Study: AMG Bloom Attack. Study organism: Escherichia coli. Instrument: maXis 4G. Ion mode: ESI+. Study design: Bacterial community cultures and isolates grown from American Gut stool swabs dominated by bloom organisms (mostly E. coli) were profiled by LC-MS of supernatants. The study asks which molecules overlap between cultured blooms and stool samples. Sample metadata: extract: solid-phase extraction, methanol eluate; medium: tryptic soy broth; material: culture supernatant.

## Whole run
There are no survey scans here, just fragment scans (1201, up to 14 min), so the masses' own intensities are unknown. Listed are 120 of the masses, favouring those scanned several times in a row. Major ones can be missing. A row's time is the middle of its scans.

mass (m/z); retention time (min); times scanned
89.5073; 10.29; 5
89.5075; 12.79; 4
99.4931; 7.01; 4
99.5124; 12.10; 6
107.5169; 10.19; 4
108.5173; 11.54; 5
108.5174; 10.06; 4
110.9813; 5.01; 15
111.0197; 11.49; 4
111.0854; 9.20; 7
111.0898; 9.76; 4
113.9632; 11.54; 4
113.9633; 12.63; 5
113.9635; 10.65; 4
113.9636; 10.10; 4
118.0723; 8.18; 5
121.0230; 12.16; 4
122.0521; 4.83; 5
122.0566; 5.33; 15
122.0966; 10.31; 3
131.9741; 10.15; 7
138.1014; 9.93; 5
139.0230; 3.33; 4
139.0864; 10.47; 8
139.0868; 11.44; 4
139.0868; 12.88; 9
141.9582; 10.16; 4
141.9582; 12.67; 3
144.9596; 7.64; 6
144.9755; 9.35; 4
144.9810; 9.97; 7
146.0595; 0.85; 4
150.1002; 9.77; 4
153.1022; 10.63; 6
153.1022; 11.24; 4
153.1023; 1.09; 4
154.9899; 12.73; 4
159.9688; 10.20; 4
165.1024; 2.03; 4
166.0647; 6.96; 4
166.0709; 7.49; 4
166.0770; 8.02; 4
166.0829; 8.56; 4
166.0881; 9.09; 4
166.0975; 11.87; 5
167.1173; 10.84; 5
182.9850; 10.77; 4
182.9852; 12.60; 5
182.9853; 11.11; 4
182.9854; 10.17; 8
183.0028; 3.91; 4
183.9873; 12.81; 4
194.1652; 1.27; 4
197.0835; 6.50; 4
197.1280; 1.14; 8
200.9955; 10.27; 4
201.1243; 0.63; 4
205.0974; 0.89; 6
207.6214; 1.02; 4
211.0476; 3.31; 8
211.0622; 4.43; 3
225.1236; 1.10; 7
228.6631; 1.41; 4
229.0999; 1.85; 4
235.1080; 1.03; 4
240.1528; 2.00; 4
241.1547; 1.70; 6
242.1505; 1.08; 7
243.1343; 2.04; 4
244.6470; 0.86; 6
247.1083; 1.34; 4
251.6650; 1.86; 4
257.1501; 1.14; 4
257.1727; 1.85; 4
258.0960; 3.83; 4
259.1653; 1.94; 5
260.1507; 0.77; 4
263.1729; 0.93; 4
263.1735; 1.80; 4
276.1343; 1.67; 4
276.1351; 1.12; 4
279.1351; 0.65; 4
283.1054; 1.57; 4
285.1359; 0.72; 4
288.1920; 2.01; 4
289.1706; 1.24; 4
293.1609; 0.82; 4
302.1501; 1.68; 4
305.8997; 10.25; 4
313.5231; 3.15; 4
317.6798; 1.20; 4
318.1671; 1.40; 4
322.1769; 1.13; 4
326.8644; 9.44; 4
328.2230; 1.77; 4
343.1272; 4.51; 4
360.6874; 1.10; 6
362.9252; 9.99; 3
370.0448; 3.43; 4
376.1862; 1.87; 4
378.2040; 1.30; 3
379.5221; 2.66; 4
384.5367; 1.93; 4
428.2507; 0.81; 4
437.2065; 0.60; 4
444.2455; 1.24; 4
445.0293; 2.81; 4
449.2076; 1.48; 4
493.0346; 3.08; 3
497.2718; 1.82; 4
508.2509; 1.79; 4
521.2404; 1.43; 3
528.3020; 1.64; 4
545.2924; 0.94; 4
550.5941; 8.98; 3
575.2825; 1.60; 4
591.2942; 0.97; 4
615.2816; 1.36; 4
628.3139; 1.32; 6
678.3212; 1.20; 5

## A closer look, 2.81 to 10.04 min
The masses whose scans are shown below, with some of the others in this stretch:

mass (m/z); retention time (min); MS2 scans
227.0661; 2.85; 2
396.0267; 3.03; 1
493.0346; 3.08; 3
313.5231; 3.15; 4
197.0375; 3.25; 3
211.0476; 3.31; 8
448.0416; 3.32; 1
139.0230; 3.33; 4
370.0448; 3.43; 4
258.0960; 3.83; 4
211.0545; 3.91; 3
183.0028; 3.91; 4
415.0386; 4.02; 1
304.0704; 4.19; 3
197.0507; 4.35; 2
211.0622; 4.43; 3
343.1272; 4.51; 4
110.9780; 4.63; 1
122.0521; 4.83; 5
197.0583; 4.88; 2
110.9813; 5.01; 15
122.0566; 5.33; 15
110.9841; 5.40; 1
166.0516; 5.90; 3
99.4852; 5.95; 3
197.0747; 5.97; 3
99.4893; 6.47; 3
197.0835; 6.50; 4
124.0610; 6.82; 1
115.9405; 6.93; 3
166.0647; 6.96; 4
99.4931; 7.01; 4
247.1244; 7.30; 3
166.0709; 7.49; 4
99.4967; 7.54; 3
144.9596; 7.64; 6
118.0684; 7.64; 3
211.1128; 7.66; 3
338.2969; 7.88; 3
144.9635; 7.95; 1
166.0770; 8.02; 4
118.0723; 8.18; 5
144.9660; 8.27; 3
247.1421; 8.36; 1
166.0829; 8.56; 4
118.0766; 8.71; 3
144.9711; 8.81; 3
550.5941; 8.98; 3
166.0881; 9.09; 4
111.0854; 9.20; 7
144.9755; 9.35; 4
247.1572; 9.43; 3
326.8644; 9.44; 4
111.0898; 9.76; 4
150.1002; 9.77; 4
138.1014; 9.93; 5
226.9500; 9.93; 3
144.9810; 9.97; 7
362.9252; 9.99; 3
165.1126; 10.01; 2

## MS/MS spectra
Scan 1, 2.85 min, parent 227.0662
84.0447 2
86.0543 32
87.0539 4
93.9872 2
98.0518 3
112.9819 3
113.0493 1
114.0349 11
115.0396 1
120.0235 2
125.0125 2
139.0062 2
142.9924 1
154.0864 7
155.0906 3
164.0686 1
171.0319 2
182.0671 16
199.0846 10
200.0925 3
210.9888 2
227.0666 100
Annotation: Small ions: 87.0539 C3H7N2O+, 84.0447 C4H6NO+.

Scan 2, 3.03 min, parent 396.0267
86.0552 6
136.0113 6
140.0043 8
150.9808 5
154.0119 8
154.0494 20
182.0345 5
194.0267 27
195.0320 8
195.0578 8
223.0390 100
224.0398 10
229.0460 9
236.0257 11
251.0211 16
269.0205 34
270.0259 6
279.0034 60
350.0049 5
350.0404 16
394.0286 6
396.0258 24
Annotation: Best formula C16H8F3N3O4S as [M+H]+; not identified further.
Peaks: 136.0113 = C3HF3N3+; 269.0205 = C11H7F2N2O2S+; 350.0404 = C15H7F3N3O4+ (loss of CH2S); 396.0258 = C16H9F3N3O4S+ (precursor)

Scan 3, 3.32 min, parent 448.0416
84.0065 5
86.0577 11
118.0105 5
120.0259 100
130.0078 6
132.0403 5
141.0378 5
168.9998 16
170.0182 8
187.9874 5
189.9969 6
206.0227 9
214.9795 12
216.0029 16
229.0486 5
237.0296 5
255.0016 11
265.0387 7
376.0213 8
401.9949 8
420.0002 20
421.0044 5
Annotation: Small ions: 84.0065 C3H2NO2+.

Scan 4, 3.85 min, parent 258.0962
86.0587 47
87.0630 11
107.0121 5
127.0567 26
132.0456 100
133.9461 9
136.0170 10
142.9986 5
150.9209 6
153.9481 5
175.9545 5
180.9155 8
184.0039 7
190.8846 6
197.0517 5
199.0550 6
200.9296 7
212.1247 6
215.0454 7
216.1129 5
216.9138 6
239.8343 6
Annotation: Small ions: 86.0587 C4H8NO+. Candidate ion formulas, none certain: C15H16NOS+, score 0.34; C11H16NO6+, score 0.17.

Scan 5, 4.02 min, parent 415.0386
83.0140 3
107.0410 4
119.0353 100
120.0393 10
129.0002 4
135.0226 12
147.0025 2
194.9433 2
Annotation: Candidate ion formulas, none certain: C14H17N4O5P2S+, score 0.08.

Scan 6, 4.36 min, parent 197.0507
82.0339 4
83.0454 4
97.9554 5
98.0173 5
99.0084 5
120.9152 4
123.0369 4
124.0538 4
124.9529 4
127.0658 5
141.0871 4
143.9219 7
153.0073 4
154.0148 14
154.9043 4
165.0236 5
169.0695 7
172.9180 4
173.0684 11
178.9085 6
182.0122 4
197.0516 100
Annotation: Mass differences fit CH4O to 165.0236.

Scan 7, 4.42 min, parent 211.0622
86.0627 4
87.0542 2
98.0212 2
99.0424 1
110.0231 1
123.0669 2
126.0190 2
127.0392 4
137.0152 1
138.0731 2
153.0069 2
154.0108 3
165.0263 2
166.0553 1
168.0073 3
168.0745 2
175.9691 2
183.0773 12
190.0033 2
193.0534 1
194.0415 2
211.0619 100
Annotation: Unassigned.

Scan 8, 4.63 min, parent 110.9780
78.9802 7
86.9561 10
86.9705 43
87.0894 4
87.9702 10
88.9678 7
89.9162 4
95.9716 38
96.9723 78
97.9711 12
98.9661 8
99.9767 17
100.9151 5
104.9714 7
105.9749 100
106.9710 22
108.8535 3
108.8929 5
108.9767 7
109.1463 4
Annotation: Likely inorganic or metal-containing ion.

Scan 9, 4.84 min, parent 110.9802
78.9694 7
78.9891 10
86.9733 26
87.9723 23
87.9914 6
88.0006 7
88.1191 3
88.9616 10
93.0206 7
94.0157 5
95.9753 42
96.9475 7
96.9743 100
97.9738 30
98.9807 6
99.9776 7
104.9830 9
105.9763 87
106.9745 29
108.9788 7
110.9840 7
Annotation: Likely inorganic or metal-containing ion.

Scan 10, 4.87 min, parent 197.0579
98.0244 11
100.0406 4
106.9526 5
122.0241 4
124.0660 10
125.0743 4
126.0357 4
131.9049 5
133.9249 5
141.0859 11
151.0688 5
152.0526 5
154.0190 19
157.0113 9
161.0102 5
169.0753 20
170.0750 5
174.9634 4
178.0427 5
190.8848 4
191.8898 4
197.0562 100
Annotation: Small ions: 100.0406 C4H6NO2+, 98.0244 C4H4NO2+.

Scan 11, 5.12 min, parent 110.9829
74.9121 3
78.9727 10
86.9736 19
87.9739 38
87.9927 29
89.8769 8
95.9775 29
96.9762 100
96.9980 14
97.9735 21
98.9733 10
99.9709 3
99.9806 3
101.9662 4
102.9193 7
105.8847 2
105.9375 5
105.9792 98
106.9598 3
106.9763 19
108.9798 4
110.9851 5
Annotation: Likely inorganic or metal-containing ion.

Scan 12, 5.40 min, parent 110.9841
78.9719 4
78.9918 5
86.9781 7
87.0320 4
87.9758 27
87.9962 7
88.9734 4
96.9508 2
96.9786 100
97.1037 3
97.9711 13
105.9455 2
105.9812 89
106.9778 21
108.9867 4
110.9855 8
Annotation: Likely inorganic or metal-containing ion.

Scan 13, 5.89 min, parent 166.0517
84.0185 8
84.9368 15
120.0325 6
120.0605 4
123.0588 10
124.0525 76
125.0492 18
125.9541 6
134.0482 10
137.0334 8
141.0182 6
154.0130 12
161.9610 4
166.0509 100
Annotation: Best ion formula, uncertain: C8H8NO3+. A better scan would help confirm this.

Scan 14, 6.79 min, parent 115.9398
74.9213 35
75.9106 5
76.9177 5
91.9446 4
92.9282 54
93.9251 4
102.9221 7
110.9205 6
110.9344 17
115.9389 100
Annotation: Likely inorganic or metal-containing ion.

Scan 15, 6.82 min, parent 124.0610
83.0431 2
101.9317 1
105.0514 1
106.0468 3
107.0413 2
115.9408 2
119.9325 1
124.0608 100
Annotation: Best ion formula, uncertain: C3H10NO4+. A better scan would help confirm this.

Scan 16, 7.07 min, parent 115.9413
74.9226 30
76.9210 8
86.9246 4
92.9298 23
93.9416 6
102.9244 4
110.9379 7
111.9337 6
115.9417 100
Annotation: Likely inorganic or metal-containing ion.

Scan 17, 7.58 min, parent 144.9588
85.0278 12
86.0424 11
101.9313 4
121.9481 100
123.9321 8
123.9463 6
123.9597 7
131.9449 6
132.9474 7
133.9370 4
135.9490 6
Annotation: Likely inorganic or metal-containing ion.

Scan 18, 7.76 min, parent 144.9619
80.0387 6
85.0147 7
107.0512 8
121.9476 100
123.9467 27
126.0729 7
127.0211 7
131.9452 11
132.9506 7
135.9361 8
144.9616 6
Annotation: Likely inorganic or metal-containing ion.

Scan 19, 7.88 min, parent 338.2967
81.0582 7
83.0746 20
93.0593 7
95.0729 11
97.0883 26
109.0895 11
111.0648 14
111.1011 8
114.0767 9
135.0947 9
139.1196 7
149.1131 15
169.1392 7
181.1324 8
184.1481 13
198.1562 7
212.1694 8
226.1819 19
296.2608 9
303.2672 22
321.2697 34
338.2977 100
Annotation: Mass differences fit NH3 to 321.2697. Small ions: 111.0648 C4H7N4+.

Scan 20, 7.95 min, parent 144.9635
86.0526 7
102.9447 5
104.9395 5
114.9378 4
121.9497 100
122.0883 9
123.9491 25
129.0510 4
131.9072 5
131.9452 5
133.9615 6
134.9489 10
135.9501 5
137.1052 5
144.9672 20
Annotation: Likely inorganic or metal-containing ion.

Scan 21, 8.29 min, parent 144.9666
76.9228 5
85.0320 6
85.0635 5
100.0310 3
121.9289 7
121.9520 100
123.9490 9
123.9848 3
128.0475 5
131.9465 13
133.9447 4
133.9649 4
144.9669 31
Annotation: Likely inorganic or metal-containing ion.

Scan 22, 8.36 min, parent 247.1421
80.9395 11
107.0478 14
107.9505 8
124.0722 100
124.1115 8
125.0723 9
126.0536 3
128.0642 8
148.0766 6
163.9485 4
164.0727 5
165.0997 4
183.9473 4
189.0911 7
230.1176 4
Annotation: Best ion formula, uncertain: C12H20N2NaO2+. Another ion of the same compound would help confirm this.
Peaks: 124.0722 = C5H11NNaO+; 124.1115 = C8H14N+; 125.0723 = C6H9N2O+; 148.0766 = C9H10NO+; 165.0997 = C7H14N2NaO+ (loss of C5H6O)

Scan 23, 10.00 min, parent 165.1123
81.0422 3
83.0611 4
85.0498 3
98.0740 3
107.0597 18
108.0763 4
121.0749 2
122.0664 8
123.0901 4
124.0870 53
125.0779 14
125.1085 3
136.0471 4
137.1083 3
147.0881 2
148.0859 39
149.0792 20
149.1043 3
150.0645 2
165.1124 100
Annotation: Composition C8H13N4+; not identified further.
Peaks: 83.0611 = C4H7N2+ (loss of C4H6N2); 107.0597 = C6H7N2+ (loss of C2H6N2); 123.0901 = C7H11N2+ (loss of CH2N2); 124.0870 = C6H10N3+ (loss of C2H3N); 125.1085 = C7H13N2+ (loss of CN2); 148.0859 = C8H10N3+ (loss of NH3); 165.1124 = C8H13N4+ (precursor)

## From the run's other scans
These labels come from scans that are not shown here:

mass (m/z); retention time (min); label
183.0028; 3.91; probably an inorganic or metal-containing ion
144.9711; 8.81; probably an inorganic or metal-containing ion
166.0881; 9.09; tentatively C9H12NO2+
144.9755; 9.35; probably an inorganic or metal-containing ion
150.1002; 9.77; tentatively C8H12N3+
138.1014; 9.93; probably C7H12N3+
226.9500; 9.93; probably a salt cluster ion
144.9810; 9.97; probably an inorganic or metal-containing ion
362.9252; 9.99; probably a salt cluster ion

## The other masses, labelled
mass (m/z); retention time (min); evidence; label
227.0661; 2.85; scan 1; not assigned
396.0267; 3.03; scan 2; probably C16H8F3N3O4S [M+H]+
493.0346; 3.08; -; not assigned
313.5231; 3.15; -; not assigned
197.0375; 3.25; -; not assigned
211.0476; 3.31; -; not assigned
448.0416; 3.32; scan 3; not assigned
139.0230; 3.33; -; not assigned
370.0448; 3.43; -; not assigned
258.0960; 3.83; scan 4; not assigned
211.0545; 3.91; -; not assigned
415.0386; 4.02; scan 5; not assigned
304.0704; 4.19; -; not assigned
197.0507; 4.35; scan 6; not assigned
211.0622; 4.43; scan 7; not assigned
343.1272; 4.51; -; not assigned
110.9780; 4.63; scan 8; probably an inorganic or metal-containing ion
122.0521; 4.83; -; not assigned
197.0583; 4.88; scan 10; not assigned
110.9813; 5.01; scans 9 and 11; probably an inorganic or metal-containing ion
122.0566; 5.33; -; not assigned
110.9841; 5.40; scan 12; probably an inorganic or metal-containing ion
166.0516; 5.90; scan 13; tentatively C8H8NO3+
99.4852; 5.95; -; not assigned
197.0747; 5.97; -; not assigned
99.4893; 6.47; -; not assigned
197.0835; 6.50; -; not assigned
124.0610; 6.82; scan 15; tentatively C3H10NO4+
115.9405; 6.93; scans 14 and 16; probably an inorganic or metal-containing ion
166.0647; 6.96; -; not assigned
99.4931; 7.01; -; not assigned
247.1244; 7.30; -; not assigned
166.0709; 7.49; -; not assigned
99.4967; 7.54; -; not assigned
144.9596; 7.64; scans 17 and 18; probably an inorganic or metal-containing ion
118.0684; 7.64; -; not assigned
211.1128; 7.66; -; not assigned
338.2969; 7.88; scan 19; not assigned
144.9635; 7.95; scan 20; probably an inorganic or metal-containing ion
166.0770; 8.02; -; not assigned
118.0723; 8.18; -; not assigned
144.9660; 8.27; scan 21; probably an inorganic or metal-containing ion
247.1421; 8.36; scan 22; tentatively C12H20N2NaO2+
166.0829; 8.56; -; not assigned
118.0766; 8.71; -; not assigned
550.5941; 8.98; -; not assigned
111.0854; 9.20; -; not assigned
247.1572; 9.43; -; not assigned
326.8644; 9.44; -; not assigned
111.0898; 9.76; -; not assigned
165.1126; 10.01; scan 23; C8H13N4+